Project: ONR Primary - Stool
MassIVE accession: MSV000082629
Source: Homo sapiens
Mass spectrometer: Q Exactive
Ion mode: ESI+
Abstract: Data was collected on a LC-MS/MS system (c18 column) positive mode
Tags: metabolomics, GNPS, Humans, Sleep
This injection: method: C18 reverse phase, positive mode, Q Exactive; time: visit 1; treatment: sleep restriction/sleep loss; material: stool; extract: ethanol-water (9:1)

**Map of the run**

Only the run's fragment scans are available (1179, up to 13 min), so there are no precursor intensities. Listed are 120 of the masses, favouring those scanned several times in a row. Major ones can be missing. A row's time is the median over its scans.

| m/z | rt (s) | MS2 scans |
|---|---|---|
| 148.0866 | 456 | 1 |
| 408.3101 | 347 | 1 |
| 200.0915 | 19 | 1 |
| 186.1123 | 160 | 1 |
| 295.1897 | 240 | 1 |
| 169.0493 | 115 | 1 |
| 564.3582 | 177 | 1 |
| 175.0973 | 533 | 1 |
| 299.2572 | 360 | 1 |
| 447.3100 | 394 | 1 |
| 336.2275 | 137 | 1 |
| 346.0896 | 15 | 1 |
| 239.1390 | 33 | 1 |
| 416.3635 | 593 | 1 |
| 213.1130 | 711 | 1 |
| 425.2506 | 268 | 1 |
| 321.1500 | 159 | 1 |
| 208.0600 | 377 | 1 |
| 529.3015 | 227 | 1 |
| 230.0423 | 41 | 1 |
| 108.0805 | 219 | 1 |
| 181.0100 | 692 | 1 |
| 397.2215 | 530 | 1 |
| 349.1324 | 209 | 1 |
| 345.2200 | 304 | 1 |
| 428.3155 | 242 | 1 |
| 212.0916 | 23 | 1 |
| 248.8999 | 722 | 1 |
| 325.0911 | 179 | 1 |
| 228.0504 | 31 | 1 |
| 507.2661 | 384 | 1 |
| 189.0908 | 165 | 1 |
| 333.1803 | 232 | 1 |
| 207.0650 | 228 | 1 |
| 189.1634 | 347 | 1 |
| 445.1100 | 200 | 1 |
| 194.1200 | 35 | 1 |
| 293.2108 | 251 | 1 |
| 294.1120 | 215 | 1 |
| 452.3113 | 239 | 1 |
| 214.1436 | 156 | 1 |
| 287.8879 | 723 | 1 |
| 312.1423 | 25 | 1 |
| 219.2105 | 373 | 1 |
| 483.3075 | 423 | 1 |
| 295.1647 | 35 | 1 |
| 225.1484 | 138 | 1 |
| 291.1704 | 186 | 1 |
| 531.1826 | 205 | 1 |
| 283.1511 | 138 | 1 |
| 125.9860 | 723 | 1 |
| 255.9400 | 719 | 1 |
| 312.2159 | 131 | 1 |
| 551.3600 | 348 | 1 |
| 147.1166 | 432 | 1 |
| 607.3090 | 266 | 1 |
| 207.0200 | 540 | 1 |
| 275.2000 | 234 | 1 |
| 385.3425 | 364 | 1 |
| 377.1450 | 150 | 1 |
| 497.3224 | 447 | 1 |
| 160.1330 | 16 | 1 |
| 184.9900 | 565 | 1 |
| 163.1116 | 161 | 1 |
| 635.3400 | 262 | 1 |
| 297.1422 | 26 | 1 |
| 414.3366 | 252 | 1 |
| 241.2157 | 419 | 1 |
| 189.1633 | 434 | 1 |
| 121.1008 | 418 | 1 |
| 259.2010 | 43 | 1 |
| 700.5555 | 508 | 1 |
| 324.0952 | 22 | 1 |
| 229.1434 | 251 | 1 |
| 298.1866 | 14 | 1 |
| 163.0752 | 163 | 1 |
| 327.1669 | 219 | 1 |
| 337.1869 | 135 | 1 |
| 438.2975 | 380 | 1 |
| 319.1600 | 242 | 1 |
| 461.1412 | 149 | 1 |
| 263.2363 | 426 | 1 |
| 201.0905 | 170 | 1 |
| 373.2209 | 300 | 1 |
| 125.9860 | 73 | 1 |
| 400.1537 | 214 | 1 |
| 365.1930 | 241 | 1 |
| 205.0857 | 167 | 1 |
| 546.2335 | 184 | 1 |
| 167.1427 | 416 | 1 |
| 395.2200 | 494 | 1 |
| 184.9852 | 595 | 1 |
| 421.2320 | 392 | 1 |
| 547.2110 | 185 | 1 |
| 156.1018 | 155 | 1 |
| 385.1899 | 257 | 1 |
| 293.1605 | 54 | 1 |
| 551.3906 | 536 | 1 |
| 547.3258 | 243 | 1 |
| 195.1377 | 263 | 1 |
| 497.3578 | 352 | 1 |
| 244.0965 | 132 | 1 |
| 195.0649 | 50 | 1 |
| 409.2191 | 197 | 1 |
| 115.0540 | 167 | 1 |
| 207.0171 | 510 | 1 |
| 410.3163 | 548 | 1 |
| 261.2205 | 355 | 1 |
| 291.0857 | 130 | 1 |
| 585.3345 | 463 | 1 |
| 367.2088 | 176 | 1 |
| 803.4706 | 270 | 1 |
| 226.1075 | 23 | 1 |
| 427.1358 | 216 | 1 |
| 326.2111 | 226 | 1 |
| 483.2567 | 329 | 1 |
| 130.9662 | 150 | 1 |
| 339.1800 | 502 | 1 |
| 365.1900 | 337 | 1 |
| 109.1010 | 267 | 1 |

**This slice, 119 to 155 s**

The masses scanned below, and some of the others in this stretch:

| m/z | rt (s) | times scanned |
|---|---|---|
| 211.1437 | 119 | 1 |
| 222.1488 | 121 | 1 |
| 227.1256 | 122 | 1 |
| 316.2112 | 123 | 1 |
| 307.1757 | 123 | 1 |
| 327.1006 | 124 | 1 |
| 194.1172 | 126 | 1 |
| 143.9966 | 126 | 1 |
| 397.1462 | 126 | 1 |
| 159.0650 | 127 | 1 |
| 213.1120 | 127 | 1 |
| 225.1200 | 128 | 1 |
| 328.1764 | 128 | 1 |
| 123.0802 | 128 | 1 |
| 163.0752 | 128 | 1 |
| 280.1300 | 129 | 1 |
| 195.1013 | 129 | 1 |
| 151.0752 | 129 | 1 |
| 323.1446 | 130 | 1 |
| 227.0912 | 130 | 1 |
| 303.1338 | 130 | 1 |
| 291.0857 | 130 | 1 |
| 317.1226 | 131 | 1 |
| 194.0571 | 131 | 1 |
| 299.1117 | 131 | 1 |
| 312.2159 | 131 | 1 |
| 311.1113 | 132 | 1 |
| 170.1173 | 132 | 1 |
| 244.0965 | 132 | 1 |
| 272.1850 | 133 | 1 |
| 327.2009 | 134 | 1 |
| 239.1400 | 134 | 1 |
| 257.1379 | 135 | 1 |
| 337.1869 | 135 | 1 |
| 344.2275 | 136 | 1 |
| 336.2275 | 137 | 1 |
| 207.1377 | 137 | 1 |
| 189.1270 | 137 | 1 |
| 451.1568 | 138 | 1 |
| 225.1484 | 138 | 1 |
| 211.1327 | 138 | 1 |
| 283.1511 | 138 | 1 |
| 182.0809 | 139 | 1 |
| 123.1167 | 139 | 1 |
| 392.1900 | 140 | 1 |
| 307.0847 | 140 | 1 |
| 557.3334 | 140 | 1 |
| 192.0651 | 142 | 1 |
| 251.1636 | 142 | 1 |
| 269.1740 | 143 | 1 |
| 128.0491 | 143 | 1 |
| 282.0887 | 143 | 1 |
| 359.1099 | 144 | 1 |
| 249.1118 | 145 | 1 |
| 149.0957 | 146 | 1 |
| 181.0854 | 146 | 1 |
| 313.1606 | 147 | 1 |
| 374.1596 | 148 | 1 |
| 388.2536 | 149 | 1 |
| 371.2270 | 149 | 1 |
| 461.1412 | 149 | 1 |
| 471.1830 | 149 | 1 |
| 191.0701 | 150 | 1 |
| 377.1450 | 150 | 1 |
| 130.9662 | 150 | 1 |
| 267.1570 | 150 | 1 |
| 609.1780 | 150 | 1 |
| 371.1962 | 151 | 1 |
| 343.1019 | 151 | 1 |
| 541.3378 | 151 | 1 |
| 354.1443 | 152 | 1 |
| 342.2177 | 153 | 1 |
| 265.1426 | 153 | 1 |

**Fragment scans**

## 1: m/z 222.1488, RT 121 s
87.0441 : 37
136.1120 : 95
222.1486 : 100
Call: Ion formula probably C13H20NO2+.
Fragment ions:
222.1486 C13H20NO2+ (precursor)
136.1120 C9H14N+ (loss of C4H6O2)
87.0441 C4H7O2+

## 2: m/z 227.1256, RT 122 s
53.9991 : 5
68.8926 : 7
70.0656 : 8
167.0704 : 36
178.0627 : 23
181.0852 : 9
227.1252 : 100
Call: Neutral losses: C2H6O to 181.0852. Low-mass fragments fit 167.0704 C9H11O3+, 70.0656 C4H8N+. Often a marker: 70.0656 (proline immonium); isomers are possible.

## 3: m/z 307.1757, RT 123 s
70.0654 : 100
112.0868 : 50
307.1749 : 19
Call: Likely formula C15H22N4O3 ([M+H]+, ion C15H23N4O3+). A better scan would help confirm this.
Fragment ions:
307.1749 C15H23N4O3+ (precursor)
112.0868 C5H10N3+
70.0654 C4H8N+

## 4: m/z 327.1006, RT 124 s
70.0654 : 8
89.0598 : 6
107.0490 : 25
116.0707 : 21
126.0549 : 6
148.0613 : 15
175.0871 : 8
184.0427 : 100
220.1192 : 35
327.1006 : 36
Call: Ion formula probably C14H19N2O5S+.
Fragment ions:
327.1006 C14H19N2O5S+ (precursor)
184.0427 C8H10NO2S+
175.0871 C10H11N2O+
148.0613 C5H10NO4+
126.0549 C6H8NO2+
116.0707 C5H10NO2+
107.0490 C7H7O+
89.0598 C4H9O2+
70.0654 C4H8N+

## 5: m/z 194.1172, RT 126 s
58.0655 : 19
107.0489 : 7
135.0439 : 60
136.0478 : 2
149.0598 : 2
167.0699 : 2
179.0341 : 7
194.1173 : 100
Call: Likely formula C11H16NO2 ([M]+, ion C11H16NO2+).
Fragment ions:
194.1173 C11H16NO2+ (precursor)
149.0598 C9H9O2+ (loss of C2H7N)
135.0439 C8H7O2+ (loss of C3H9N)
107.0489 C7H7O+ (loss of C4H9NO)
58.0655 C3H8N+
Ranked candidates for C11H16NO2 [M]+:
0.53 (4-carboxyphenyl)methyl-trimethylazanium, C[N+](C)(C)Cc1ccc(C(=O)O)cc1
0.06 (3-carboxyphenyl)methyl-trimethylazanium, C[N+](C)(C)Cc1cccc(C(=O)O)c1
0.41 none of these

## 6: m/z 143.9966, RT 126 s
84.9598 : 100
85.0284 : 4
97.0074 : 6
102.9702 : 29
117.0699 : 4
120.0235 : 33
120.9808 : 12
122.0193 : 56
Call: Reads as inorganic or metal-containing ion. A better scan would help confirm this.

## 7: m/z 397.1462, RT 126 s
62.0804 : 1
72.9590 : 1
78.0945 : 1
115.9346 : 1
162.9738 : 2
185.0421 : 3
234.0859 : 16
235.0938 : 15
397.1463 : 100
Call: Tentatively Dihydrosyringin, COc1cc(CCCO)cc(OC)c1OC1OC(CO)C(O)C(O)C1O or a related isomer (C17H26O9, [M+Na]+).
Fragment ions:
397.1463 C17H26NaO9+ (precursor)
235.0938 C11H16NaO4+
234.0859 C11H15NaO4+•
185.0421 C6H10NaO5+

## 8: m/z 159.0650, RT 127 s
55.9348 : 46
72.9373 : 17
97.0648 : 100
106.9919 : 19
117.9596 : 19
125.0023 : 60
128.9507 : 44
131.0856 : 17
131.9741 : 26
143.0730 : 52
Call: Ion formula probably C7H11O4+. A better scan would help confirm this.

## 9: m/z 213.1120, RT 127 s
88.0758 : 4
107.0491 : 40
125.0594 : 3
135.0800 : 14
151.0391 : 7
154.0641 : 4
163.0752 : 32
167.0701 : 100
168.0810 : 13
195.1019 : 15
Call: Tentatively 4-(3-hydroxypropyl)-2,6-dimethoxyphenol, COc1cc(CCCO)cc(OC)c1O (C11H16O4, [M+H]+).
Fragment ions:
195.1019 C11H15O3+ (loss of H2O)
167.0701 C9H11O3+ (loss of C2H6O)
163.0752 C10H11O2+
151.0391 C8H7O3+
135.0800 C9H11O+ (loss of C2H6O3)
107.0491 C7H7O+
Ranked candidates for C11H16O4 [M+H]+:
0.67 4-(3-hydroxypropyl)-2,6-dimethoxyphenol, COc1cc(CCCO)cc(OC)c1O
0.33 none of these

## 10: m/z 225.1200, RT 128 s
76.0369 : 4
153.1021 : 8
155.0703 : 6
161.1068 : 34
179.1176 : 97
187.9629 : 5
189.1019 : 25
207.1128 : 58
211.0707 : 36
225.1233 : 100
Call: Likely formula C11H16N2O3 ([M+H]+, ion C11H17N2O3+).
Fragment ions:
225.1233 C11H17N2O3+ (precursor)
207.1128 C11H15N2O2+ (loss of H2O)
189.1019 C11H13N2O+ (loss of 2 H2O)
179.1176 C10H15N2O+ (loss of CH2O2)
161.1068 C10H13N2+ (loss of CH2O2 + H2O)
155.0703 C8H11O3+ (loss of C3H6N2)
153.1021 C8H13N2O+ (loss of C3H4O2)

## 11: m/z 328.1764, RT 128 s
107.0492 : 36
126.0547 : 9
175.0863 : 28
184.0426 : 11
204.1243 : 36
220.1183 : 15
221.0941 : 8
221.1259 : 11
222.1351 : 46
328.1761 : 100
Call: Low-mass fragments fit 126.0547 C6H8NO2+, 107.0492 C7H7O+.

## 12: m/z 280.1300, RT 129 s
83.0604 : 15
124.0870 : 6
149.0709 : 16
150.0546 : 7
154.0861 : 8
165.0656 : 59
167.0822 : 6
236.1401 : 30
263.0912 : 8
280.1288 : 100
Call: Neutral losses: CO2 to 236.1401. Low-mass fragments fit 154.0861 C8H12NO2+, 124.0870 C6H10N3+, 83.0604 C4H7N2+.

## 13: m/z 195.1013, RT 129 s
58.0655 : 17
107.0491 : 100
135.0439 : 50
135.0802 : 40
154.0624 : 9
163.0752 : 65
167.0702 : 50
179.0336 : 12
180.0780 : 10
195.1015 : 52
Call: Elutes with scan 9, and the two masses fit one molecule, C11H16O4, as [M+H]+ there and [M+H-H2O]+ here. That would make the ion C11H15O3+.
Fragment ions:
195.1015 C11H15O3+ (precursor)
180.0780 C10H12O3+•
167.0702 C9H11O3+ (loss of C2H4)
163.0752 C10H11O2+ (loss of CH4O)
135.0802 C9H11O+ (loss of C2H4O2)
135.0439 C8H7O2+ (loss of C3H8O)
107.0491 C7H7O+ (loss of C4H8O2)
Ranked candidates for C11H14O3 [M+H]+:
0.46 2,6-Dimethoxy-4-(1-propenyl)phenol, CC=Cc1cc(OC)c(O)c(OC)c1
0.07 COc1cc2c(c(OC)c1O)CCC2
0.03 2,4-dimethoxy-6-[(E)-prop-1-enyl]phenol, CC=Cc1cc(OC)cc(OC)c1O
0.44 none of these

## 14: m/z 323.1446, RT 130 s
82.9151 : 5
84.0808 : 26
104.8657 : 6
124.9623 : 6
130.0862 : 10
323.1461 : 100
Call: Ion formula probably C12H23N2O8+.
Fragment ions:
323.1461 C12H23N2O8+ (precursor)
130.0862 C6H12NO2+
84.0808 C5H10N+
Ranked candidates for C12H22N2O8 [M+H]+:
0.37 NCCCCC(N)C(=O)OC1C(O)C(O)OC(C(=O)O)C1O
0.04 N2-Galacturonyl-lysine, NCCCCC(NC1OC(C(=O)O)C(O)C(O)C1O)C(=O)O
0.59 none of these

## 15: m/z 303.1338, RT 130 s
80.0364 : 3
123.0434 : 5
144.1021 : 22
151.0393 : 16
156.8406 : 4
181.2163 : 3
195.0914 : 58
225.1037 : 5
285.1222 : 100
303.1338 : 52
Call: Tentatively Aspergillspin B, OCC(O)C(O)CC(O)c1nccc2c1[nH]c1ccccc12 (C16H18N2O4, [M+H]+).
Fragment ions:
303.1338 C16H19N2O4+ (precursor)
285.1222 C16H17N2O3+ (loss of H2O)
195.0914 C13H11N2+
151.0393 C8H7O3+
144.1021 C7H14NO2+
123.0434 C7H7O2+
Ranked candidates for C16H18N2O4 [M+H]+:
0.52 Aspergillspin B, OCC(O)C(O)CC(O)c1nccc2c1[nH]c1ccccc12
0.48 none of these

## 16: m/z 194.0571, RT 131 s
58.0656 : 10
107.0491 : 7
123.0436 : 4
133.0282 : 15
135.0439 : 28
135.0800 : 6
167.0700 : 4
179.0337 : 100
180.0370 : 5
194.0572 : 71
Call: Likely calcium adduct ion: CaC4H14N2O4+.

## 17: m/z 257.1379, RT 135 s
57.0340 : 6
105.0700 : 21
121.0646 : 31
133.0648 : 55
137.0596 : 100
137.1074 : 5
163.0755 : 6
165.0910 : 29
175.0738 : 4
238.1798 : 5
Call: Tentatively 2-[4-(3-Hydroxypropyl)-2-methoxyphenoxy]-1,3-propanediol, COc1cc(CCCO)ccc1OC(CO)CO (C13H20O5, [M+H]+).
Fragment ions:
165.0910 C10H13O2+ (loss of C3H8O3)
163.0755 C10H11O2+
137.0596 C8H9O2+
133.0648 C9H9O+
121.0646 C8H9O+
105.0700 C8H9+
57.0340 C3H5O+
Ranked candidates for C13H20O5 [M+H]+:
0.63 2-[4-(3-Hydroxypropyl)-2-methoxyphenoxy]-1,3-propanediol, COc1cc(CCCO)ccc1OC(CO)CO
0.37 none of these

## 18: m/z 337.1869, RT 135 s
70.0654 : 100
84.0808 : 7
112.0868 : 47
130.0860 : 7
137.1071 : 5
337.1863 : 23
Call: Likely formula C16H24N4O4 ([M+H]+, ion C16H25N4O4+). A better scan would help confirm this.
Fragment ions:
337.1863 C16H25N4O4+ (precursor)
137.1071 C8H13N2+
130.0860 C6H12NO2+
112.0868 C5H10N3+
84.0808 C5H10N+
70.0654 C4H8N+

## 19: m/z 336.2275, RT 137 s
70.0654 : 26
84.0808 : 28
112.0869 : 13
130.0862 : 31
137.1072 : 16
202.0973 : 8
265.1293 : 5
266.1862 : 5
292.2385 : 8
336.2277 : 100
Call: Ion formula probably C18H30N3O3+. A better scan would help confirm this.
Fragment ions:
336.2277 C18H30N3O3+ (precursor)
292.2385 C17H30N3O+ (loss of CO2)
266.1862 C14H24N3O2+ (loss of C4H6O)
137.1072 C8H13N2+
130.0862 C6H12NO2+
112.0869 C5H10N3+
84.0808 C5H10N+
70.0654 C4H8N+

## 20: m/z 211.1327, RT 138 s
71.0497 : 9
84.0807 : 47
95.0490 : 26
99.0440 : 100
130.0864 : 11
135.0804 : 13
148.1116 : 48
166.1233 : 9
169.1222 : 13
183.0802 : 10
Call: Neutral losses: C2H2O to 169.1222. Low-mass fragments fit 169.1222 C10H17O2+, 148.1116 C10H14N+, 135.0804 C9H11O+, 99.0440 C5H7O2+, 95.0490 C6H7O+, 71.0497 C4H7O+.

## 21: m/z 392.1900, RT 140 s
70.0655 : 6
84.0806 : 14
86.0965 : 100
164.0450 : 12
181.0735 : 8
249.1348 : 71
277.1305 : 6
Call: Ion formula probably C17H30NO9+. Another ion of the same compound would help confirm this.
Fragment ions:
249.1348 C14H19NO3+•

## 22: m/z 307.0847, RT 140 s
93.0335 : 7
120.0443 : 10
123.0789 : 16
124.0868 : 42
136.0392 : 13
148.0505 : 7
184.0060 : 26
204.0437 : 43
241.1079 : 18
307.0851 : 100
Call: Likely Cc1cc(C)nc(NS(=O)(=O)c2ccc(NC=O)cc2)n1 (C13H14N4O3S, [M+H]+).
Fragment ions:
307.0851 C13H15N4O3S+ (precursor)
241.1079 C13H13N4O+ (loss of H2O2S)
204.0437 C6H10N3O3S+
184.0060 C7H6NO3S+ from *S(=O)(=O)c1ccc(NC=O)cc1
148.0505 C7H6N3O+
136.0392 C7H6NO2+
124.0868 C6H10N3+ from *Nc1nc(C)cc(C)n1
123.0789 C6H9N3+•
120.0443 C7H6NO+ from *c1ccc(NC=O)cc1
93.0335 C6H5O+
Ranked candidates for C13H14N4O3S [M+H]+:
0.73 Cc1cc(C)nc(NS(=O)(=O)c2ccc(NC=O)cc2)n1
0.27 none of these

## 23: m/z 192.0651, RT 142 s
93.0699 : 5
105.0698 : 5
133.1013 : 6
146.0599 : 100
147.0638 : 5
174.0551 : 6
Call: Likely (2-oxo-2,3-dihydro-1H-indol-3-yl)acetic acid, O=C(O)CC1C(O)=Nc2ccccc21 (C10H9NO3, [M+H]+).
Fragment ions:
174.0551 C10H8NO2+ (loss of H2O)
146.0599 C9H8NO+ (loss of CH2O2)
105.0698 C8H9+ (loss of C2HNO3)
93.0699 C7H9+ (loss of C3HNO3)
Ranked candidates for C10H9NO3 [M+H]+:
0.75 (2-oxo-2,3-dihydro-1H-indol-3-yl)acetic acid, O=C(O)CC1C(O)=Nc2ccccc21
0.03 4-hydroxy-1,2-dihydroquinoline-2-carboxylic acid, O=C(O)C1C=C(O)c2ccccc2N1
0.22 none of these

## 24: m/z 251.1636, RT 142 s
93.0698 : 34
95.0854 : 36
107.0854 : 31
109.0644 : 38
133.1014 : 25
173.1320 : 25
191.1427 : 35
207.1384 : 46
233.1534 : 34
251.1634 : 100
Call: Neutral losses: H2O to 233.1534, C2H4O2 to 191.1427. Low-mass fragments fit 173.1320 C13H17+, 133.1014 C10H13+, 109.0644 C7H9O+, 107.0854 C8H11+, 95.0854 C7H11+, 93.0698 C7H9+.

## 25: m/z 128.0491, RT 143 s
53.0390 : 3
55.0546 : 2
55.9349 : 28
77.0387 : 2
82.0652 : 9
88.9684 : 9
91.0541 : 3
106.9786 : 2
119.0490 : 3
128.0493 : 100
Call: Ion formula probably C9H6N+. Another ion of the same compound would help confirm this.

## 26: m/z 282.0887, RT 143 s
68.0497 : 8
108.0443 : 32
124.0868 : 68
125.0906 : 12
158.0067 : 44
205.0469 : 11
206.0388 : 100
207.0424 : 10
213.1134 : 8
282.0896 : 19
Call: Low-mass fragments fit 124.0868 C6H10N3+, 108.0443 C6H6NO+, 68.0497 C4H6N+.

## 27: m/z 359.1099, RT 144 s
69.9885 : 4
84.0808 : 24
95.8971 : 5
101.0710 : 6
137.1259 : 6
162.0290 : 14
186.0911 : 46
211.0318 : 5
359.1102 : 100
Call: Low-mass fragments fit 101.0710 C4H9N2O+, 84.0808 C5H10N+. Often a marker: 84.0808 (lysine or pipecolate immonium); isomers are possible.

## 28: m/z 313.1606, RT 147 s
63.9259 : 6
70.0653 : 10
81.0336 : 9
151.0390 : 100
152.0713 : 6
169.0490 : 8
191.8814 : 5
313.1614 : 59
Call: Likely formula C14H26O6 ([M+Na]+, ion C14H26NaO6+).
Fragment ions:
313.1614 C14H26NaO6+ (precursor)
169.0490 C8H9O4+
151.0390 C8H7O3+
81.0336 C5H5O+

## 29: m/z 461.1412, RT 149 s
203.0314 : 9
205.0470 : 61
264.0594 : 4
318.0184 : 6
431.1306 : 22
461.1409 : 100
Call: Likely formula C21H26O10 ([M+Na]+, ion C21H26NaO10+).
Fragment ions:
461.1409 C21H26NaO10+ (precursor)
431.1306 C20H24NaO9+ (loss of CH2O)
205.0470 C9H10NaO4+
203.0314 C9H8NaO4+

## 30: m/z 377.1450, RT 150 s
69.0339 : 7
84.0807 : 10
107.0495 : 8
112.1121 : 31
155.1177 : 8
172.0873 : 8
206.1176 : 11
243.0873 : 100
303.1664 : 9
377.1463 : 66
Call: Likely Riboflavin, Cc1cc2nc3c(=O)[nH]c(=O)nc-3n(CC(O)C(O)C(O)CO)c2cc1C (C17H20N4O6, [M+H]+). Likely class: Pteridines and derivatives.
Fragment ions:
377.1463 C17H21N4O6+ (precursor)
243.0873 C12H11N4O2+ from *n1c2nc(=O)[nH]c(=O)c-2nc2cc(C)c(C)cc21
206.1176 C12H16NO2+
172.0873 C10H10N3+
155.1177 C8H15N2O+
112.1121 C7H14N+
107.0495 C7H7O+
84.0807 C5H10N+
69.0339 C4H5O+
Ranked candidates for C17H20N4O6 [M+H]+:
0.87 Riboflavin, Cc1cc2nc3c(=O)[nH]c(=O)nc-3n(CC(O)C(O)C(O)CO)c2cc1C
0.03 Cc1cccc2c1nc1c(=O)n(C)c(=O)nc-1n2CC(O)C(O)C(O)CO
0.10 none of these

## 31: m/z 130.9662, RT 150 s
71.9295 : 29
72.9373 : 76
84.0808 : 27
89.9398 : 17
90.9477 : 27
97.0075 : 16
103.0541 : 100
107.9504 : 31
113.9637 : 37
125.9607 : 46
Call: Reads as inorganic or metal-containing ion.

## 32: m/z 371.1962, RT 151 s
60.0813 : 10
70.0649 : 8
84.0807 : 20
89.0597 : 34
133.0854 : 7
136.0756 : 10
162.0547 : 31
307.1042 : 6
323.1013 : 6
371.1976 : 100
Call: Ion formula probably C21H27N2O4+.
Fragment ions:
371.1976 C21H27N2O4+ (precursor)
162.0547 C9H8NO2+
136.0756 C8H10NO+
84.0807 C5H10N+
70.0649 C4H8N+
60.0813 C3H10N+

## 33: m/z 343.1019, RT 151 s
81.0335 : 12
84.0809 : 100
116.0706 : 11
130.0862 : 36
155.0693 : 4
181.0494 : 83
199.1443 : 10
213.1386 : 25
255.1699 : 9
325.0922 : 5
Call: Neutral losses: C6H10O5 to 181.0494. Low-mass fragments fit 130.0862 C6H12NO2+, 116.0706 C5H10NO2+, 84.0809 C5H10N+, 81.0335 C5H5O+. Often a marker: 84.0809 (lysine or pipecolate immonium); isomers are possible.

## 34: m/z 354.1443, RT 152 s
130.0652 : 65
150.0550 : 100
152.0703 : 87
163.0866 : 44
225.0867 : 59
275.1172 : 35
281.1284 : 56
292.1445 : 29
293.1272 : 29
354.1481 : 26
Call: Likely formula C19H19N3O4 ([M+H]+, ion C19H20N3O4+).
Fragment ions:
354.1481 C19H20N3O4+ (precursor)
293.1272 C18H17N2O2+ (loss of CH3NO2)
292.1445 C18H18N3O+ (loss of CH2O3)
281.1284 C17H17N2O2+ (loss of C2H3NO2)
275.1172 C18H15N2O+ (loss of CH5NO3)
225.0867 C10H13N2O4+
163.0866 C9H11N2O+
152.0703 C8H10NO2+
150.0550 C8H8NO2+
130.0652 C9H8N+
Ranked candidates for C19H19N3O4 [M+H]+:
0.46 Cc1ncc(CO)c(C2NC(C(=O)O)Cc3c2[nH]c2ccccc32)c1O
0.09 Cc1ncc(CO)c(C=NC(Cc2c[nH]c3ccccc23)C(=O)O)c1O
0.03 O=C(O)C1=CC(=CC=NC(Cc2c[nH]c3ccccc23)C(=O)O)CCN1
0.42 none of these

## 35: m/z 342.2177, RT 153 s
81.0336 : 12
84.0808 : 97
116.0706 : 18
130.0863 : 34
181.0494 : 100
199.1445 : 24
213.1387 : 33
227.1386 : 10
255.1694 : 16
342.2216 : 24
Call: Low-mass fragments fit 130.0863 C6H12NO2+, 116.0706 C5H10NO2+, 84.0808 C5H10N+, 81.0336 C5H5O+. Often a marker: 84.0808 (lysine or pipecolate immonium); isomers are possible.

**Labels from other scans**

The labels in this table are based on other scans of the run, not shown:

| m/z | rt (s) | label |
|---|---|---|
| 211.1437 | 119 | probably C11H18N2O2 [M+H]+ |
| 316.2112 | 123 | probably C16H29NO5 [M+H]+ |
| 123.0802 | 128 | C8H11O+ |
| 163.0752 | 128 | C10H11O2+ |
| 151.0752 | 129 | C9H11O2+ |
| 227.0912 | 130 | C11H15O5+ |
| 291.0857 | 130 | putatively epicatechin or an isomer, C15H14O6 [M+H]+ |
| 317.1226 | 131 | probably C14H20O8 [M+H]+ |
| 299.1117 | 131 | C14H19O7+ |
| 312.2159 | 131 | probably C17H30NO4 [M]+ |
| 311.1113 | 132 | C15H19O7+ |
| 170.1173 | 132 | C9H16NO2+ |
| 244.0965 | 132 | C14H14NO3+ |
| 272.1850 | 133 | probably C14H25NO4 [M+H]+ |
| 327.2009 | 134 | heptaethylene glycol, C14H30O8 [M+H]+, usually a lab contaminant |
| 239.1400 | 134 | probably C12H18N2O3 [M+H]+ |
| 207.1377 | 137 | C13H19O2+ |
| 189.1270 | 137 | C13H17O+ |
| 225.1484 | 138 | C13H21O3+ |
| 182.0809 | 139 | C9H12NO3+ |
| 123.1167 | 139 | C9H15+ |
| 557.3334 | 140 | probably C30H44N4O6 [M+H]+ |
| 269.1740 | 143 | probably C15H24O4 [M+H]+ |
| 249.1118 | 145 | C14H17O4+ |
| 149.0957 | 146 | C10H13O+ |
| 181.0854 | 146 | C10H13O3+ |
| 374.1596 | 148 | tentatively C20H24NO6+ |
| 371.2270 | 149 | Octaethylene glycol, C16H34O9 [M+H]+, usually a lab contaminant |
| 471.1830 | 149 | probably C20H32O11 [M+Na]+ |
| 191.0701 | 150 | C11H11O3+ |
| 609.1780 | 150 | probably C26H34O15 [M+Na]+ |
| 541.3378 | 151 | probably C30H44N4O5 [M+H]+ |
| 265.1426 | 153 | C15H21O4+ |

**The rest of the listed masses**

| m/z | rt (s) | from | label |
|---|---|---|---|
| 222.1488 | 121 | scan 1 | tentatively C13H20NO2+ |
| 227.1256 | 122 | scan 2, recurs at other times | unknown (perhaps background, or a peak's tail) |
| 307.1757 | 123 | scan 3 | probably C15H22N4O3 [M+H]+ |
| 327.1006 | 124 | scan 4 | tentatively C14H19N2O5S+ |
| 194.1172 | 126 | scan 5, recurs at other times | probably C11H16NO2 [M]+ (perhaps background, or a peak's tail) |
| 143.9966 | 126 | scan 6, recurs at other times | probably an inorganic or metal-containing ion (perhaps background, or a peak's tail) |
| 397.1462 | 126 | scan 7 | tentatively Dihydrosyringin or an isomer, C17H26O9 [M+Na]+ |
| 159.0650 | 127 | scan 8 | tentatively C7H11O4+ |
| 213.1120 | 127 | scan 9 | tentatively 4-(3-hydroxypropyl)-2,6-dimethoxyphenol, C11H16O4 [M+H]+ |
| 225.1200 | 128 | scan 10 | probably C11H16N2O3 [M+H]+ |
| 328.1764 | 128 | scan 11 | unknown |
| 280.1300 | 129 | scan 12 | unknown |
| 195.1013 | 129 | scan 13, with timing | probably [M+H-H2O]+ of the molecule that gives 213.1120 (tentatively 4-(3-hydroxypropyl)-2,6-dimethoxyphenol) |
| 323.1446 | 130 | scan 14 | tentatively C12H23N2O8+ |
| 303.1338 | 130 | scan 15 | tentatively Aspergillspin B, C16H18N2O4 [M+H]+ |
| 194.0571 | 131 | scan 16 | probably a calcium adduct ion |
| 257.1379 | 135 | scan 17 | tentatively 2-[4-(3-Hydroxypropyl)-2-methoxyphenoxy]-1,3-propanediol, C13H20O5 [M+H]+ |
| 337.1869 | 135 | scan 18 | probably C16H24N4O4 [M+H]+ |
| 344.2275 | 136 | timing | probably [M+NH4]+ of the molecule that gives 327.2009 (heptaethylene glycol), usually a lab contaminant |
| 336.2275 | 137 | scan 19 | tentatively C18H30N3O3+ |
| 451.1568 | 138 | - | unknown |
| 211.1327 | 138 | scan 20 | unknown |
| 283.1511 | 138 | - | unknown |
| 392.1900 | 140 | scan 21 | tentatively C17H30NO9+ |
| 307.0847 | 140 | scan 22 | likely Cc1cc(C)nc(NS(=O)(=O)c2ccc(NC=O)cc2)n1, C13H14N4O3S [M+H]+ |
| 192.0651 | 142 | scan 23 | likely (2-oxo-2,3-dihydro-1H-indol-3-yl)acetic acid, C10H9NO3 [M+H]+ |
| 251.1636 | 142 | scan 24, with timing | probably [M+H-H2O]+ of the molecule that gives 269.1740 (C15H24O4) |
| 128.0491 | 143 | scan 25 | tentatively C9H6N+ |
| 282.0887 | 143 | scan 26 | unknown |
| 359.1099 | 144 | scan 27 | unknown |
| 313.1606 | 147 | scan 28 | probably C14H26O6 [M+Na]+ |
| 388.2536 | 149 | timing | probably [M+NH4]+ of the molecule that gives 371.2270 (Octaethylene glycol), usually a lab contaminant |
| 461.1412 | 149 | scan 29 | probably C21H26O10 [M+Na]+ |
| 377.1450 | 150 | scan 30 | likely Riboflavin, C17H20N4O6 [M+H]+ |
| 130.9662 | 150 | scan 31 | probably an inorganic or metal-containing ion |
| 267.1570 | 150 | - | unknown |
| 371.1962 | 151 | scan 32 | tentatively C21H27N2O4+ |
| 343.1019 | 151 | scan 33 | unknown |
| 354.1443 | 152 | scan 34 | probably C19H19N3O4 [M+H]+ |
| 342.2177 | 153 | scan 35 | unknown |

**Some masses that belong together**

- At 127 s, 2 masses probably come from one molecule, tentatively 4-(3-hydroxypropyl)-2,6-dimethoxyphenol (C11H16O4): 213.1120 [M+H]+ and 195.1013 [M+H-H2O]+.
- At 134 s, 2 masses probably come from one molecule, heptaethylene glycol (C14H30O8), usually a lab contaminant: 327.2009 [M+H]+ and 344.2275 [M+NH4]+.
- At 143 s, 2 masses probably come from one molecule, C15H24O4: 269.1740 [M+H]+ and 251.1636 [M+H-H2O]+.
- At 149 s, 2 masses probably come from one molecule, Octaethylene glycol (C16H34O9), usually a lab contaminant: 371.2270 [M+H]+ and 388.2536 [M+NH4]+.